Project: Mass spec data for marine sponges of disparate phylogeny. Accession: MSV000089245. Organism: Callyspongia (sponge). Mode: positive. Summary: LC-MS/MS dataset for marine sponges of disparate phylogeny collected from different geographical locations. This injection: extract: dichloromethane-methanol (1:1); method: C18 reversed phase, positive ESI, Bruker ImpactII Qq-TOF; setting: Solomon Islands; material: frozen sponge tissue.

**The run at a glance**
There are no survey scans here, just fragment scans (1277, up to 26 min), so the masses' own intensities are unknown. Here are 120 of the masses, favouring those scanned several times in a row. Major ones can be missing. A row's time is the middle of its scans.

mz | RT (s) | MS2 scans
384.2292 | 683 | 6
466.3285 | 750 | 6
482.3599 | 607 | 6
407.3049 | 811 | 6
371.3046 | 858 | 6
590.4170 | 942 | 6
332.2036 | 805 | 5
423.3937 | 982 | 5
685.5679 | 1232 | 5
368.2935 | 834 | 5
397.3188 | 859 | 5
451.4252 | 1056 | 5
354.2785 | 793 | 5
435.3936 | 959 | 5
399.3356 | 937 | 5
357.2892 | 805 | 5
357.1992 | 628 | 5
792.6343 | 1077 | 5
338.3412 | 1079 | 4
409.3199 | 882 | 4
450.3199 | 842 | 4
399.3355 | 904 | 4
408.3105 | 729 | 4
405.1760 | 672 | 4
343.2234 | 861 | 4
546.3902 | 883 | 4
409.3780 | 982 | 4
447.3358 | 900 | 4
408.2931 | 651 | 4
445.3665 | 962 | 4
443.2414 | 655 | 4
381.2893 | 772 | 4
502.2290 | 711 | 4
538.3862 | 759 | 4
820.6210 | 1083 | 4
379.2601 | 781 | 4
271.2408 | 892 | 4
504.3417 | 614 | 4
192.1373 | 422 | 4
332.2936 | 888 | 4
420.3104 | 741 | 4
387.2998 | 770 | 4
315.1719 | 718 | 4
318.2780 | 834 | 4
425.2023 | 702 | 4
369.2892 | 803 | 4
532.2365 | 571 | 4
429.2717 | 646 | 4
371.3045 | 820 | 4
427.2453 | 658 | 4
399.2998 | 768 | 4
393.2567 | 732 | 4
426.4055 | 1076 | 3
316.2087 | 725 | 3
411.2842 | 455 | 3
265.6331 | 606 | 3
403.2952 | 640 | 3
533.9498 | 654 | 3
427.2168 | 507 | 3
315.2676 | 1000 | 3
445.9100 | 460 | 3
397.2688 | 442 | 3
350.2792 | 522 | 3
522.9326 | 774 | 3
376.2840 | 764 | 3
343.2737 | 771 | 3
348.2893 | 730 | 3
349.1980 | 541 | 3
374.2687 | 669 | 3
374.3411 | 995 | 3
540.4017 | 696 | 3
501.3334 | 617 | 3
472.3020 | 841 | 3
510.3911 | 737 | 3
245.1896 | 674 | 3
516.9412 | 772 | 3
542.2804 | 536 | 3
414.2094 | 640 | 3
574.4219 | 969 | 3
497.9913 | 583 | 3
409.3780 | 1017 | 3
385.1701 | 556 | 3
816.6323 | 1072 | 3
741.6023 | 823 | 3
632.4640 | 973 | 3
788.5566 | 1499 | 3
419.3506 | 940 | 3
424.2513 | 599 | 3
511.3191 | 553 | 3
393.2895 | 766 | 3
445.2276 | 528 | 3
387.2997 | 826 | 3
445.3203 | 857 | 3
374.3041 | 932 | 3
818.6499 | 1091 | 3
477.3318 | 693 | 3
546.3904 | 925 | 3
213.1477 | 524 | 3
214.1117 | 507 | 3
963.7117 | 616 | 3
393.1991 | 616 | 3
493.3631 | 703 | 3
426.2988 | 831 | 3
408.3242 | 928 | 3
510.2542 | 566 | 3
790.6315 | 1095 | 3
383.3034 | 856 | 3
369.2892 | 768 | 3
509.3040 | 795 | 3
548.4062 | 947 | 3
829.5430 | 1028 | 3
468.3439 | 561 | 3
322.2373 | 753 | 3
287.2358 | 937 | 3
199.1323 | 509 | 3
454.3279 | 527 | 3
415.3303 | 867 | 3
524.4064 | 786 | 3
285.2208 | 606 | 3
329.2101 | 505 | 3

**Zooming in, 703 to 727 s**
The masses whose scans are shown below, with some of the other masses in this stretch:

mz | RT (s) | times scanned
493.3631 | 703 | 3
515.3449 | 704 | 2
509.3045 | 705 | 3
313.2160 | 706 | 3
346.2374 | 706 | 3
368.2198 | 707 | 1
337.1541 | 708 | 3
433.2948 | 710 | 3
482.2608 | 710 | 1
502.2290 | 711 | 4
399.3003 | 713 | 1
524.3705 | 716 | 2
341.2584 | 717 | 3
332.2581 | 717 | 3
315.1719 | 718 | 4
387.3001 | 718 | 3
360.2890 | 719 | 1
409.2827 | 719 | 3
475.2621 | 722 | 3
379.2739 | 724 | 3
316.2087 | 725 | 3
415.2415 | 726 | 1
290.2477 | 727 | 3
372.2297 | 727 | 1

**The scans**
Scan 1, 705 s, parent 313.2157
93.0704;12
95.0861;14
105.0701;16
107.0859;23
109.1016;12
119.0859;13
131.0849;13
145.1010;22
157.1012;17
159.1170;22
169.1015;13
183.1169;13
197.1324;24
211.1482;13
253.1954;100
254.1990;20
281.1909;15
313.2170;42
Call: Ion formula C21H29O2+; adduct and structure open. (p = 1.00).
Peak formulas, by exact mass:
- 313.2170 precursor
- 253.1954 C19H25+ (C2H4O2 lost)
- 211.1482 C16H19+
- 197.1324 C15H17+
- 183.1169 C14H15+
- 169.1015 C13H13+
- 159.1170 C12H15+
- 157.1012 C12H13+
- 145.1010 C11H13+
- 131.0849 C10H11+
- 119.0859 C9H11+
- 109.1016 C8H13+
- 107.0859 C8H11+
- 105.0701 C8H9+
- 95.0861 C7H11+
- 93.0704 C7H9+

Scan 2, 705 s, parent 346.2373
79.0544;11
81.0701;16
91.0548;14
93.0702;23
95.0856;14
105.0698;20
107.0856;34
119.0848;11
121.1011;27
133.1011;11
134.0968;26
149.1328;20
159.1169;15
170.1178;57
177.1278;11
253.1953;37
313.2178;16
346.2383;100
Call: Ion formula C21H32NO3+; adduct and structure open. (p = 0.99).
Peak formulas, by exact mass:
- 346.2383 precursor
- 253.1953 C19H25+ (C2H7NO3 lost)
- 177.1278 C12H17O+
- 170.1178 C9H16NO2+
- 159.1169 C12H15+
- 149.1328 C11H17+
- 134.0968 C9H12N+
- 133.1011 C10H13+
- 121.1011 C9H13+
- 119.0848 C9H11+
- 107.0856 C8H11+
- 105.0698 C8H9+
- 95.0856 C7H11+
- 93.0702 C7H9+
- 91.0548 C7H7+
- 81.0701 C6H9+
- 79.0544 C6H7+

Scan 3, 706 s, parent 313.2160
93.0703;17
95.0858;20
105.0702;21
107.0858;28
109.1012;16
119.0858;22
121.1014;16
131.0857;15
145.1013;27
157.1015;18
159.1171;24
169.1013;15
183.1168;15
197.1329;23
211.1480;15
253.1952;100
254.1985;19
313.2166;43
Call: Ion formula C21H29O2+; adduct and structure open. (p = 1.00).
Peak formulas, by exact mass:
- 313.2166 precursor
- 253.1952 C19H25+ (C2H4O2 lost)
- 211.1480 C16H19+
- 197.1329 C15H17+
- 183.1168 C14H15+
- 169.1013 C13H13+
- 159.1171 C12H15+
- 157.1015 C12H13+
- 145.1013 C11H13+
- 131.0857 C10H11+
- 121.1014 C9H13+
- 119.0858 C9H11+
- 109.1012 C8H13+
- 107.0858 C8H11+
- 105.0702 C8H9+
- 95.0858 C7H11+
- 93.0703 C7H9+

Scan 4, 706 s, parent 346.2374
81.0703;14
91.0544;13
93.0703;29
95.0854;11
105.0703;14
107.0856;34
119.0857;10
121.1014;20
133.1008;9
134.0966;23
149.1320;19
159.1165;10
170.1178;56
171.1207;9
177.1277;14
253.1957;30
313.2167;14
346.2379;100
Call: Ion formula C21H32NO3+; adduct and structure open. (p = 0.99).
Peak formulas, by exact mass:
- 346.2379 precursor
- 253.1957 C19H25+ (C2H7NO3 lost)
- 177.1277 C12H17O+
- 170.1178 C9H16NO2+
- 159.1165 C12H15+
- 149.1320 C11H17+
- 134.0966 C9H12N+
- 133.1008 C10H13+
- 121.1014 C9H13+
- 119.0857 C9H11+
- 107.0856 C8H11+
- 105.0703 C8H9+
- 95.0854 C7H11+
- 93.0703 C7H9+
- 91.0544 C7H7+
- 81.0703 C6H9+

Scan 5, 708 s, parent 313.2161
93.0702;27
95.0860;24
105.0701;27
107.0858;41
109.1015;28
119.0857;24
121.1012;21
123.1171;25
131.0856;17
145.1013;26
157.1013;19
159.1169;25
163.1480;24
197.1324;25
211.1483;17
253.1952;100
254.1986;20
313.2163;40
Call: Ion formula C21H29O2+; adduct and structure open. (p = 1.00).
Peak formulas, by exact mass:
- 313.2163 precursor
- 253.1952 C19H25+ (C2H4O2 lost)
- 211.1483 C16H19+
- 197.1324 C15H17+
- 163.1480 C12H19+
- 159.1169 C12H15+
- 157.1013 C12H13+
- 145.1013 C11H13+
- 131.0856 C10H11+
- 123.1171 C9H15+
- 121.1012 C9H13+
- 119.0857 C9H11+
- 109.1015 C8H13+
- 107.0858 C8H11+
- 105.0701 C8H9+
- 95.0860 C7H11+
- 93.0702 C7H9+

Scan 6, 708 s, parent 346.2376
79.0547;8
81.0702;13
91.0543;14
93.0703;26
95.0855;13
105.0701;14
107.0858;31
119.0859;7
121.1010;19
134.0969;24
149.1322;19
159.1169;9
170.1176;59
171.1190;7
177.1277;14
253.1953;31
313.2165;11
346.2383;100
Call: Ion formula C21H32NO3+; adduct and structure open. (p = 0.99).
Peak formulas, by exact mass:
- 346.2383 precursor
- 253.1953 C19H25+ (C2H7NO3 lost)
- 177.1277 C12H17O+
- 170.1176 C9H16NO2+
- 159.1169 C12H15+
- 149.1322 C11H17+
- 134.0969 C9H12N+
- 121.1010 C9H13+
- 119.0859 C9H11+
- 107.0858 C8H11+
- 105.0701 C8H9+
- 95.0855 C7H11+
- 93.0703 C7H9+
- 91.0543 C7H7+
- 81.0702 C6H9+
- 79.0547 C6H7+

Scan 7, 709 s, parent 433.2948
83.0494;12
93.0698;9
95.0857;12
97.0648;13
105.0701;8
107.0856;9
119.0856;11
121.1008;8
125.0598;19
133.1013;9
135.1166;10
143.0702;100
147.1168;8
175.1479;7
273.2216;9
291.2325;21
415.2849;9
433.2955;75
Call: Ion formula C26H41O5+; adduct and structure open. (p = 1.00).
Peak formulas, by exact mass:
- 433.2955 precursor
- 415.2849 C26H39O4+ (H2O lost)
- 291.2325 C19H31O2+
- 273.2216 C19H29O+
- 175.1479 C13H19+
- 147.1168 C11H15+
- 143.0702 C7H11O3+
- 135.1166 C10H15+
- 133.1013 C10H13+
- 125.0598 C7H9O2+
- 121.1008 C9H13+
- 119.0856 C9H11+
- 107.0856 C8H11+
- 105.0701 C8H9+
- 97.0648 C6H9O+
- 95.0857 C7H11+
- 93.0698 C7H9+
- 83.0494 C5H7O+

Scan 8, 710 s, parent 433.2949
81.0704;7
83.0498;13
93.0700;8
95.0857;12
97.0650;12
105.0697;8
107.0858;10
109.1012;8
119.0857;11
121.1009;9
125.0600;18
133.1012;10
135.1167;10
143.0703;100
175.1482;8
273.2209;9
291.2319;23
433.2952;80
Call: Ion formula C26H41O5+; adduct and structure open. (p = 1.00).
Peak formulas, by exact mass:
- 433.2952 precursor
- 291.2319 C19H31O2+
- 273.2209 C19H29O+
- 175.1482 C13H19+
- 143.0703 C7H11O3+
- 135.1167 C10H15+
- 133.1012 C10H13+
- 125.0600 C7H9O2+
- 121.1009 C9H13+
- 119.0857 C9H11+
- 109.1012 C8H13+
- 107.0858 C8H11+
- 105.0697 C8H9+
- 97.0650 C6H9O+
- 95.0857 C7H11+
- 93.0700 C7H9+
- 83.0498 C5H7O+
- 81.0704 C6H9+

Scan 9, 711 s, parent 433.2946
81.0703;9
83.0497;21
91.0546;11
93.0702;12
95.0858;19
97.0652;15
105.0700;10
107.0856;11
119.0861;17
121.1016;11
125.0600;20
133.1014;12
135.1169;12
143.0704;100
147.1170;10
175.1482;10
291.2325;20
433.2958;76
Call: Ion formula C26H41O5+; adduct and structure open. (p = 1.00).
Peak formulas, by exact mass:
- 433.2958 precursor
- 291.2325 C19H31O2+
- 175.1482 C13H19+
- 147.1170 C11H15+
- 143.0704 C7H11O3+
- 135.1169 C10H15+
- 133.1014 C10H13+
- 125.0600 C7H9O2+
- 121.1016 C9H13+
- 119.0861 C9H11+
- 107.0856 C8H11+
- 105.0700 C8H9+
- 97.0652 C6H9O+
- 95.0858 C7H11+
- 93.0702 C7H9+
- 91.0546 C7H7+
- 83.0497 C5H7O+
- 81.0703 C6H9+

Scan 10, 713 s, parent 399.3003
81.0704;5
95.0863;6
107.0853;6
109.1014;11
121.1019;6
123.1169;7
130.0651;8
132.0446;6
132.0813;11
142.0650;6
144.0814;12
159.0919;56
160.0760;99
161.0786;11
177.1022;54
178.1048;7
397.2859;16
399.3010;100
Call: Small ions: 142.0650 C10H8N+, 130.0651 C9H8N+, 123.1169 C9H15+, 109.1014 C8H13+, 107.0853 C8H11+, 81.0704 C6H9+. Candidate ion formulas, none certain: C25H39N2O2+, score 0.47. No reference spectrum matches.

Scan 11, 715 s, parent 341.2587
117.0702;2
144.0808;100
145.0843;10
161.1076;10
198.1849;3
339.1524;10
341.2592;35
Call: C22H33N2O+; most likely C22H32N2O as [M+H]+. No structure assigned. (p = 0.87). Class: Indoles and derivatives.
Peak formulas, by exact mass:
- 341.2592 precursor
- 161.1076 C10H13N2+
- 144.0808 C10H10N+

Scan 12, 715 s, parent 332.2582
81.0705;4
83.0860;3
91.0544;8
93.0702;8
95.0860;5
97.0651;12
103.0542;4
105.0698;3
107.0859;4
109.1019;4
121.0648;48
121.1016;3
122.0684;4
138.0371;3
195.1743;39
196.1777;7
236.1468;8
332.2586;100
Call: Ion formula C21H34NO2+; adduct and structure open. (p = 1.00). Class: Phenols.
Peak formulas, by exact mass:
- 332.2586 precursor
- 195.1743 C13H23O+
- 121.1016 C9H13+
- 121.0648 C8H9O+
- 107.0859 C8H11+
- 105.0698 C8H9+
- 103.0542 C8H7+
- 97.0651 C6H9O+
- 95.0860 C7H11+
- 93.0702 C7H9+
- 91.0544 C7H7+
- 83.0860 C6H11+
- 81.0705 C6H9+

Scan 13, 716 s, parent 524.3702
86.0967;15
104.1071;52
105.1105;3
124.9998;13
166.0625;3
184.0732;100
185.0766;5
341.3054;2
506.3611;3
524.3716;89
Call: Lipid: LPC 18:0 (C26H54NO7P, [M+H]+).
Peak formulas, by exact mass:
- 524.3716 precursor
- 184.0732 C5H15NO4P+
- 124.9998 C2H6O4P+
- 104.1071 C5H14NO+
- 86.0967 C5H12N+

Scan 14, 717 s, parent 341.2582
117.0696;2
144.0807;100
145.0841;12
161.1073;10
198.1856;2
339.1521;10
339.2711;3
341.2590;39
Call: C22H33N2O+; most likely C22H32N2O as [M+H]+. No structure assigned. (p = 0.87). Class: Indoles and derivatives.
Peak formulas, by exact mass:
- 341.2590 precursor
- 161.1073 C10H13N2+
- 144.0807 C10H10N+

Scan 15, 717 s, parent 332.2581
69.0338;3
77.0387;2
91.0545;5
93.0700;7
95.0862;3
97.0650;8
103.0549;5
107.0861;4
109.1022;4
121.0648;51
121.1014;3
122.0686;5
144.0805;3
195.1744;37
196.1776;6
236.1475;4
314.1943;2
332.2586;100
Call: Ion formula C21H34NO2+; adduct and structure open. (p = 1.00). Class: Phenols.
Peak formulas, by exact mass:
- 332.2586 precursor
- 195.1744 C13H23O+
- 144.0805 C10H10N+
- 121.1014 C9H13+
- 121.0648 C8H9O+
- 107.0861 C8H11+
- 103.0549 C8H7+
- 97.0650 C6H9O+
- 95.0862 C7H11+
- 93.0700 C7H9+
- 91.0545 C7H7+
- 77.0387 C6H5+
- 69.0338 C4H5O+

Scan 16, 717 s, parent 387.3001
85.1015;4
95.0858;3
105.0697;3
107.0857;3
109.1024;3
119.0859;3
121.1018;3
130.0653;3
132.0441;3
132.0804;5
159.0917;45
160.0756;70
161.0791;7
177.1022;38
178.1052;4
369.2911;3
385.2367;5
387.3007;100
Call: C24H39N2O2+; most likely C24H38N2O2 as [M+H]+. No structure assigned. (p = 0.93). Class: Indoles and derivatives.
Structure candidates for C24H38N2O2 [M+H]+, most likely first:
- N-[2-(5-hydroxy-1H-indol-3-yl)ethyl]tetradecanamide, CCCCCCCCCCCCCC(=O)NCCc1c[nH]c2ccc(O)cc12 (in silico): 0.11
- not listed: 0.89
Peak formulas, by exact mass:
- 387.3007 precursor
- 177.1022 C10H13N2O+
- 160.0756 C10H10NO+
- 159.0917 C10H11N2+
- 132.0804 C9H10N+
- 132.0441 C8H6NO+
- 130.0653 C9H8N+
- 121.1018 C9H13+
- 107.0857 C8H11+
- 105.0697 C8H9+
- 85.1015 C6H13+

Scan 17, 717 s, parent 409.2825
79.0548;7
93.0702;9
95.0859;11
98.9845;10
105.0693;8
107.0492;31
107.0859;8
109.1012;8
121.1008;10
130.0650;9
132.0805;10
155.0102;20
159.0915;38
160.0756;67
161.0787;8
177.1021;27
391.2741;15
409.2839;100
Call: Elutes with scan 16, and together they fit one molecule, C24H38N2O2, as [M+H]+ there and [M+Na]+ here. So this ion is probably C24H38N2NaO2+.
Peak formulas, by exact mass:
- 409.2839 precursor
- 177.1021 C10H13N2O+
- 160.0756 C10H10NO+
- 159.0915 C10H11N2+
- 132.0805 C9H10N+
- 130.0650 C9H8N+
- 121.1008 C9H13+
- 109.1012 C8H13+
- 107.0859 C8H11+
- 107.0492 C7H7O+
- 105.0693 C8H9+
- 95.0859 C7H11+
- 93.0702 C7H9+
- 79.0548 C6H7+

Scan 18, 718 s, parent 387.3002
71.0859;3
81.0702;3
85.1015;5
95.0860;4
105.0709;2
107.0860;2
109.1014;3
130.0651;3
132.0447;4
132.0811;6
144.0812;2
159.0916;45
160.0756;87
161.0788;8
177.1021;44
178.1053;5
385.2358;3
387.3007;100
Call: Level 3: related to FA 18:1 amide of serotonin, with -C4H6 (-54.0470 Da). (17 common, 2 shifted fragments) Likely C24H38N2O2, observed as [M+H]+. Treat the relationship as a lead only.
Peak formulas, by exact mass:
- 387.3007 precursor
- 177.1021 C10H13N2O+
- 160.0756 C10H10NO+
- 159.0916 C10H11N2+
- 132.0811 C9H10N+
- 132.0447 C8H6NO+
- 130.0651 C9H8N+
- 109.1014 C8H13+
- 107.0860 C8H11+
- 95.0860 C7H11+
- 81.0702 C6H9+

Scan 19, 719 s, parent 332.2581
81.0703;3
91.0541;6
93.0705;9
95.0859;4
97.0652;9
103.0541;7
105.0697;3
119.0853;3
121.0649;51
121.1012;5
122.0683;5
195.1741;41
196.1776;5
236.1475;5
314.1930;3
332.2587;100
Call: Ion formula C21H34NO2+; adduct and structure open. (p = 1.00). Class: Phenols.
Peak formulas, by exact mass:
- 332.2587 precursor
- 195.1741 C13H23O+
- 121.1012 C9H13+
- 121.0649 C8H9O+
- 119.0853 C9H11+
- 105.0697 C8H9+
- 103.0541 C8H7+
- 97.0652 C6H9O+
- 95.0859 C7H11+
- 93.0705 C7H9+
- 91.0541 C7H7+
- 81.0703 C6H9+

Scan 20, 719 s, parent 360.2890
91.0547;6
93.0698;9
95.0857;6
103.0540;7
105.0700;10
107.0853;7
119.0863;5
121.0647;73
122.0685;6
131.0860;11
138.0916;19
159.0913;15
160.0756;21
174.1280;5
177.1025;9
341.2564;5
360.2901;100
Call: C23H38NO2+; most likely C23H37NO2 as [M+H]+. No structure assigned. (p = 0.77).
Peak formulas, by exact mass:
- 360.2901 precursor
- 174.1280 C12H16N+
- 160.0756 C10H10NO+
- 138.0916 C8H12NO+
- 131.0860 C10H11+
- 121.0647 C8H9O+
- 107.0853 C8H11+
- 105.0700 C8H9+
- 103.0540 C8H7+
- 95.0857 C7H11+
- 93.0698 C7H9+
- 91.0547 C7H7+

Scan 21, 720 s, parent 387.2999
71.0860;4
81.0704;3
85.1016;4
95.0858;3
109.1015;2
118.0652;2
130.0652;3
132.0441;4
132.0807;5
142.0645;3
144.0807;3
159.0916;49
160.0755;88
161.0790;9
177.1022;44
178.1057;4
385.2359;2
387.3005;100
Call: C24H39N2O2+; most likely C24H38N2O2 as [M+H]+. No structure assigned. (p = 0.93). Class: Indoles and derivatives.
Structure candidates for C24H38N2O2 [M+H]+, most likely first:
- N-[2-(5-hydroxy-1H-indol-3-yl)ethyl]tetradecanamide, CCCCCCCCCCCCCC(=O)NCCc1c[nH]c2ccc(O)cc12 (in silico): 0.11
- not listed: 0.89
Peak formulas, by exact mass:
- 387.3005 precursor
- 177.1022 C10H13N2O+
- 160.0755 C10H10NO+
- 159.0916 C10H11N2+
- 132.0807 C9H10N+
- 132.0441 C8H6NO+
- 85.1016 C6H13+
- 71.0860 C5H11+

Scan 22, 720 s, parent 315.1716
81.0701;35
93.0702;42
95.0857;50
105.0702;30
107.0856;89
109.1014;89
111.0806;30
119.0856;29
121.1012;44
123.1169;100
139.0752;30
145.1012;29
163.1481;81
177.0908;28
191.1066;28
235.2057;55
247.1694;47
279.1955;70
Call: Mass differences fit HCl to 279.1955, HPO3 to 235.2057. Small ions: 163.1481 C12H19+, 145.1012 C11H13+, 123.1169 C9H15+, 121.1012 C9H13+, 119.0856 C9H11+, 111.0806 C7H11O+, 109.1014 C8H13+, 107.0856 C8H11+, 105.0702 C8H9+, 95.0857 C7H11+, 93.0702 C7H9+, 81.0701 C6H9+. Candidate ion formulas, none certain: C16H28O4P+, score 0.14. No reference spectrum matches.

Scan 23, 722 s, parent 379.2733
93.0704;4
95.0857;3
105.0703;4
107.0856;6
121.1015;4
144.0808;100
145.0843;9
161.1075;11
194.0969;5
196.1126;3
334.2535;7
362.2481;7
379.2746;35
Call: C25H35N2O+; most likely C25H34N2O as [M+H]+. No structure assigned. (p = 0.79).
Peak formulas, by exact mass:
- 379.2746 precursor
- 362.2481 C25H32NO+ (NH3 lost)
- 334.2535 C24H32N+ (CH3NO lost)
- 194.0969 C14H12N+
- 161.1075 C10H13N2+
- 144.0808 C10H10N+
- 121.1015 C9H13+
- 107.0856 C8H11+
- 105.0703 C8H9+
- 93.0704 C7H9+

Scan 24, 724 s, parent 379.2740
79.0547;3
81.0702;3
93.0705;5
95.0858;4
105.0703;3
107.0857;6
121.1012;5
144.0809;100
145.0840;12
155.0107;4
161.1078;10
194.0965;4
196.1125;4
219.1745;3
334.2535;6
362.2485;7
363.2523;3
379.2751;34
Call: C25H35N2O+; most likely C25H34N2O as [M+H]+. No structure assigned. (p = 0.79).
Peak formulas, by exact mass:
- 379.2751 precursor
- 362.2485 C25H32NO+ (NH3 lost)
- 334.2535 C24H32N+ (CH3NO lost)
- 196.1125 C14H14N+
- 194.0965 C14H12N+
- 161.1078 C10H13N2+
- 144.0809 C10H10N+
- 121.1012 C9H13+
- 107.0857 C8H11+
- 95.0858 C7H11+
- 93.0705 C7H9+

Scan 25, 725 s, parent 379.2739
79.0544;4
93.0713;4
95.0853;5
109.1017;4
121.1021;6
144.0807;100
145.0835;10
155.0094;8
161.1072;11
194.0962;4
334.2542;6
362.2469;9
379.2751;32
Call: C25H35N2O+; most likely C25H34N2O as [M+H]+. No structure assigned. (p = 0.79).
Peak formulas, by exact mass:
- 379.2751 precursor
- 362.2469 C25H32NO+ (NH3 lost)
- 194.0962 C14H12N+
- 161.1072 C10H13N2+
- 144.0807 C10H10N+
- 109.1017 C8H13+
- 95.0853 C7H11+
- 79.0544 C6H7+

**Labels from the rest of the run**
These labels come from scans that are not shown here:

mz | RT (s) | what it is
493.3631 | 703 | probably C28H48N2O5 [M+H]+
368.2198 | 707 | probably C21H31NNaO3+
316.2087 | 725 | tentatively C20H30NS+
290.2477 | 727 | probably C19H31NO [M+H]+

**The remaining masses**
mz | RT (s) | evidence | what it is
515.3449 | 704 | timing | probably [M+Na]+ of the molecule that gives 493.3631 (C28H48N2O5)
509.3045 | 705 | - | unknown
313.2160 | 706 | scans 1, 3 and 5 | C21H29O2+
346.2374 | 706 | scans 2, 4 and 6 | C21H32NO3+
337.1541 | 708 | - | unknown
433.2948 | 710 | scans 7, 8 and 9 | C26H41O5+
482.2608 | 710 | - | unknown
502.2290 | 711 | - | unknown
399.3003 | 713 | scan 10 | unknown
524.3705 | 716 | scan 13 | LPC 18:0, C26H54NO7P [M+H]+
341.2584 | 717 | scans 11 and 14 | probably C22H32N2O [M+H]+
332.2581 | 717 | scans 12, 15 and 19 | C21H34NO2+
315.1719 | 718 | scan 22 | unknown
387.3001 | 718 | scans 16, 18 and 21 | probably C24H38N2O2 [M+H]+
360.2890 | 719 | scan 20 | probably C23H37NO2 [M+H]+
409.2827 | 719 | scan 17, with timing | probably [M+Na]+ of the molecule that gives 387.3001 (C24H38N2O2)
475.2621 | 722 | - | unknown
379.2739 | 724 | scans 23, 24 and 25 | probably C25H34N2O [M+H]+
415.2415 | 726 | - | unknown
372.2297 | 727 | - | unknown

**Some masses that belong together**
- At 703 s, 2 masses probably come from one molecule, C28H48N2O5: 493.3631 [M+H]+ and 515.3449 [M+Na]+.
- At 718 s, 2 masses probably come from one molecule, C24H38N2O2: 387.3001 [M+H]+ and 409.2827 [M+Na]+.